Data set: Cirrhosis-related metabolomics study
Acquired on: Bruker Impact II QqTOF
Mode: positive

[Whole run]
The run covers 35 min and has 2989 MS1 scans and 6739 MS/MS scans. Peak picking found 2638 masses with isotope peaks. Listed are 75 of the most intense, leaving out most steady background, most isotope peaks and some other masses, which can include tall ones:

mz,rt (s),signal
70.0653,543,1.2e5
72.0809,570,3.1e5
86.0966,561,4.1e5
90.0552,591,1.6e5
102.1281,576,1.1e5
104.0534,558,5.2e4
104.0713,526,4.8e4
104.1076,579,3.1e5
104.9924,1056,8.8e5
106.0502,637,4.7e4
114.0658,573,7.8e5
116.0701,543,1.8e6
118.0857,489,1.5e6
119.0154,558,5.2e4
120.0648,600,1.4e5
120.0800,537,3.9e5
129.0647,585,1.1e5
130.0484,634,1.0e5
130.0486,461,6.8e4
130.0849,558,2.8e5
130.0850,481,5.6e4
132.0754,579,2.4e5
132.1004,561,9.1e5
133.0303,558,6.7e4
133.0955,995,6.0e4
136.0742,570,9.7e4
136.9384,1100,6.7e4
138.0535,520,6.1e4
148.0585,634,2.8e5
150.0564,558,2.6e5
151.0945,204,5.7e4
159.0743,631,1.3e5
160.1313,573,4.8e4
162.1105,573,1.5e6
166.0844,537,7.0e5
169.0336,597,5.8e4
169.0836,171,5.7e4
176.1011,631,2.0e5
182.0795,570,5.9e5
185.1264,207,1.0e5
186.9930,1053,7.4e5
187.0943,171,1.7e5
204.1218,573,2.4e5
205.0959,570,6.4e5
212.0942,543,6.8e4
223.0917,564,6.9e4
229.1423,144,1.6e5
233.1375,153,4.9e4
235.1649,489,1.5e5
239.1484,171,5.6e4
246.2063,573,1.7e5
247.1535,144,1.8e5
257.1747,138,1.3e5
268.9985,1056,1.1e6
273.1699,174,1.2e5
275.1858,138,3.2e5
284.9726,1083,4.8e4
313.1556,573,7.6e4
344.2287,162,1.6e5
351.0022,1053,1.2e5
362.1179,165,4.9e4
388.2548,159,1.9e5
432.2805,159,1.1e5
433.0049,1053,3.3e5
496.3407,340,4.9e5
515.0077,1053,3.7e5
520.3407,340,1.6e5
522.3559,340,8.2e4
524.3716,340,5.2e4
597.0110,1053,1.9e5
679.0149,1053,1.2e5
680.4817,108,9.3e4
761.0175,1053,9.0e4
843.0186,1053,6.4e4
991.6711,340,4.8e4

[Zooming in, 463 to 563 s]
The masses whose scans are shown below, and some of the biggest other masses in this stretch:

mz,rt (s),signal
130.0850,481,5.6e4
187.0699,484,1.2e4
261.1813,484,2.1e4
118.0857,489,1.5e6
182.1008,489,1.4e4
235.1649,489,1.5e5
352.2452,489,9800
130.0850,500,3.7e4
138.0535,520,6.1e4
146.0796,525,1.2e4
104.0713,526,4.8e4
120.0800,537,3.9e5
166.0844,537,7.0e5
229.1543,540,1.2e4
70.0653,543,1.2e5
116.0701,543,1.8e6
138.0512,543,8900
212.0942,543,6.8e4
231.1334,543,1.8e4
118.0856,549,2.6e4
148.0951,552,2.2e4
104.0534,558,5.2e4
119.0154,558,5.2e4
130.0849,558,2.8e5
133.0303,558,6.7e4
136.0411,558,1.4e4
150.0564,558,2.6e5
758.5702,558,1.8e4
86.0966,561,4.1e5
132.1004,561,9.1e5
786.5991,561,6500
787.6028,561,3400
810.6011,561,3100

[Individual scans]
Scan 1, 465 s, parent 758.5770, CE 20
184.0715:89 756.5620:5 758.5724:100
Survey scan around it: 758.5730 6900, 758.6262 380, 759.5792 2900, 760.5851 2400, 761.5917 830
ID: Ion C42H81NO8P+, likely [M+H]+ of C42H80NO8P; structure open. Confidence 1.00.
Peak assignments:
184.0715 = C5H15NO4P+
758.5724 = precursor

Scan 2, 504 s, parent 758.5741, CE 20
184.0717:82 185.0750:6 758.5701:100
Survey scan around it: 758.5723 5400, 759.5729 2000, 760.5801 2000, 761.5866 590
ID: Ion C42H81NO8P+, likely [M+H]+ of C42H80NO8P; structure open. Confidence 0.89. Likely class: Glycerophospholipids.
Peak assignments:
184.0717 = C5H15NO4P+
758.5701 = precursor

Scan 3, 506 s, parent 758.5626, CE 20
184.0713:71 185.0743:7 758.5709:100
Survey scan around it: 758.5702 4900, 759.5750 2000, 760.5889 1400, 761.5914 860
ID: Likely the lipid PC 34:2 (C42H80NO8P, [M+H]+). A better scan would help confirm this. Confidence 0.82.
Peak assignments:
184.0713 = C5H15NO4P+
758.5709 = precursor

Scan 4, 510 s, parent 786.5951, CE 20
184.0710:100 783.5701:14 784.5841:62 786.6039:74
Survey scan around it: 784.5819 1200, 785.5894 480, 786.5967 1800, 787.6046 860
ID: Best ion formula, uncertain: C44H85NO8P+. A better scan would help confirm this. Confidence 0.81.
Peak assignments:
184.0710 = C5H15NO4P+
786.6039 = precursor

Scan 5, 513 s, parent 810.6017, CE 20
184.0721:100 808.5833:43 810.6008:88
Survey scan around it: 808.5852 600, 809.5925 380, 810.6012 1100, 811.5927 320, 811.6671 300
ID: Likely the lipid PC 38:4 (C46H84NO8P, [M+H]+). A better scan would help confirm this. Confidence 0.81.
Peak assignments:
184.0721 = C5H15NO4P+
810.6008 = precursor

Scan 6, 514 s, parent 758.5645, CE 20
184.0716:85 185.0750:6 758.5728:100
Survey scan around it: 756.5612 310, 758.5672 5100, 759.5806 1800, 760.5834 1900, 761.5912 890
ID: Ion C42H81NO8P+, likely [M+H]+ of C42H80NO8P; structure open. A better scan would help confirm this. Confidence 0.80.
Peak assignments:
184.0716 = C5H15NO4P+
758.5728 = precursor

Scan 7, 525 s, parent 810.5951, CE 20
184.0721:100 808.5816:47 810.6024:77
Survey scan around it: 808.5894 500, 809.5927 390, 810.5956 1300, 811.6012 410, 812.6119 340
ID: Likely the lipid PC 38:4 (C46H84NO8P, [M+H]+). Confidence 0.88.
Peak assignments:
184.0721 = C5H15NO4P+
810.6024 = precursor

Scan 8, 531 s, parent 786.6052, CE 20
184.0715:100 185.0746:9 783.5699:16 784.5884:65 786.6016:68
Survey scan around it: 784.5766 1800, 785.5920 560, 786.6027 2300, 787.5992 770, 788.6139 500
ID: Best ion formula, uncertain: C44H85NO8P+. A better scan would help confirm this. Confidence 0.77.
Peak assignments:
184.0715 = C5H15NO4P+
786.6016 = precursor

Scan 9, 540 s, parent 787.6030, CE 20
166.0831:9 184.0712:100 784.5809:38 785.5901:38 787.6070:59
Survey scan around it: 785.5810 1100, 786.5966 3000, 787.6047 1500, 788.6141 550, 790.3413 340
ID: The ion is C44H85NO8P+. What was isolated is the M+1 isotope of that ion. Confidence 0.95.

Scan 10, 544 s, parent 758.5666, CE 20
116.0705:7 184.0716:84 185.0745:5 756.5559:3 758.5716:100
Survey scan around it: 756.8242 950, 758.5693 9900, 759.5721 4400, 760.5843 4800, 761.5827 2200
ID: Best ion formula, uncertain: C42H81NO8P+. Confidence 0.82.
Peak assignments:
116.0705 = C5H10NO2+
184.0716 = C5H15NO4P+
758.5716 = precursor

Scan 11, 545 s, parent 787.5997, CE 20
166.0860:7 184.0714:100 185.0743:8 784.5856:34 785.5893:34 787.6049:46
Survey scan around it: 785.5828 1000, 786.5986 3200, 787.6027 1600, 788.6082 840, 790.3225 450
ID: Best ion formula, uncertain: C44H85NO8P+. What was isolated is the M+1 isotope of that ion. Confidence 0.81.

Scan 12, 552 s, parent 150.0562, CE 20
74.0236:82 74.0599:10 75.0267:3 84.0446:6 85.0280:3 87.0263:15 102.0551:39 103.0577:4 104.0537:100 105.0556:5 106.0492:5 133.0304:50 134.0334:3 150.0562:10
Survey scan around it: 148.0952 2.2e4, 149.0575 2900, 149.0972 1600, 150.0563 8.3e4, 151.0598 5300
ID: Likely Methionine, CSCCC(N)C(=O)O (C5H11NO2S, [M+H]+). Confidence 0.87.
Peak assignments:
74.0236 = C2H4NO2+
74.0599 = C3H8NO+
84.0446 = C4H6NO+
87.0263 = C4H7S+
102.0551 = C4H8NO2+
104.0537 = C4H10NS+
133.0304 = C5H9O2S+
150.0562 = precursor
Possible structures for C5H11NO2S [M+H]+ (probability):
Methionine, CSCCC(N)C(=O)O 0.87
none of these 0.13

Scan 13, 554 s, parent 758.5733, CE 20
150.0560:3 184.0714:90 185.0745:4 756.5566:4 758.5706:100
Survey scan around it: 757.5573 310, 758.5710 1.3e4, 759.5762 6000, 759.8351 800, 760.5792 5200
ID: Ion C42H81NO8P+, likely [M+H]+ of C42H80NO8P; structure open. Confidence 0.81.
Peak assignments:
184.0714 = C5H15NO4P+
758.5706 = precursor

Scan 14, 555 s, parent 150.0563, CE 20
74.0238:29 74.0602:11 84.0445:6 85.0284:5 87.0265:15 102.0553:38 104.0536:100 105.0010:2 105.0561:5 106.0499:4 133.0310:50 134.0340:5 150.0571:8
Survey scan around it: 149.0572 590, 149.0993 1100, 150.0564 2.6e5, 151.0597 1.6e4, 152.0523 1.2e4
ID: Likely Methionine, CSCCC(N)C(=O)O (C5H11NO2S, [M+H]+). Confidence 0.88.
Peak assignments:
74.0238 = C2H4NO2+
74.0602 = C3H8NO+
84.0445 = C4H6NO+
85.0284 = C4H5O2+
87.0265 = C4H7S+
102.0553 = C4H8NO2+
104.0536 = C4H10NS+
133.0310 = C5H9O2S+
150.0571 = precursor
Possible structures for C5H11NO2S [M+H]+ (probability):
Methionine, CSCCC(N)C(=O)O 0.88
none of these 0.12

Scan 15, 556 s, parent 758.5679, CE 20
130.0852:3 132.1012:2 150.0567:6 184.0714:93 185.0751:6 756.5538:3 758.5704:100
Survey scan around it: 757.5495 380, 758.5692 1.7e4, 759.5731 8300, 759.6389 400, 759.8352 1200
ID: Ion C42H81NO8P+, likely [M+H]+ of C42H80NO8P; structure open. A better scan would help confirm this. Confidence 0.76.
Peak assignments:
184.0714 = C5H15NO4P+
758.5704 = precursor

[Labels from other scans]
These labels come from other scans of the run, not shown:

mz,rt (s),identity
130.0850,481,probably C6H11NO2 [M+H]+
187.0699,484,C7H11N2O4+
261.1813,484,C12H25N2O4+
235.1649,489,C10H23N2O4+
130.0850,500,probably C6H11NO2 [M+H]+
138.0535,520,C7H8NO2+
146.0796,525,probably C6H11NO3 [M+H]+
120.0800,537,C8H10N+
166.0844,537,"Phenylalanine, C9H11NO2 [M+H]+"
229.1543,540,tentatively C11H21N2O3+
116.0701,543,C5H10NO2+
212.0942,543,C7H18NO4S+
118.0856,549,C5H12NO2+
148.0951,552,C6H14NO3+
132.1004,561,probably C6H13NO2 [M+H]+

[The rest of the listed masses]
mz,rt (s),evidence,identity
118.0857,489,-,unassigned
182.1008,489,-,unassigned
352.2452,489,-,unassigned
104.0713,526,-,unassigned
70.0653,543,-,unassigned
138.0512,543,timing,probably [M+Na]+ of the molecule that gives 116.0701 (C5H9NO2)
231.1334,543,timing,probably [2M+H]+ of the molecule that gives 116.0701 (C5H9NO2)
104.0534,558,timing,probably an in-source fragment of the molecule that gives 150.0564 (likely Methionine)
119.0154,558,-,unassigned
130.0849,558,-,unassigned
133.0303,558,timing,probably [M+H-NH3]+ of the molecule that gives 150.0564 (likely Methionine)
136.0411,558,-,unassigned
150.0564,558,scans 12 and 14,"likely Methionine, C5H11NO2S [M+H]+"
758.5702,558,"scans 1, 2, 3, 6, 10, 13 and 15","likely PC 34:2, C42H80NO8P [M+H]+"
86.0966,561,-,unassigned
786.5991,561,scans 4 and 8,tentatively C44H85NO8P+
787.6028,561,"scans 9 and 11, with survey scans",probably an isotope peak of 786.5991
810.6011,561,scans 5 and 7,"likely PC 38:4, C46H84NO8P [M+H]+"

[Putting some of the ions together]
- At 543 s, 3 masses probably come from one molecule, C5H9NO2: 116.0701 [M+H]+, 138.0512 [M+Na]+ and 231.1334 [2M+H]+.
- At 558 s, 3 masses probably come from one molecule, likely Methionine (C5H11NO2S): 150.0564 [M+H]+, 133.0303 [M+H-NH3]+ and 104.0534 fragment.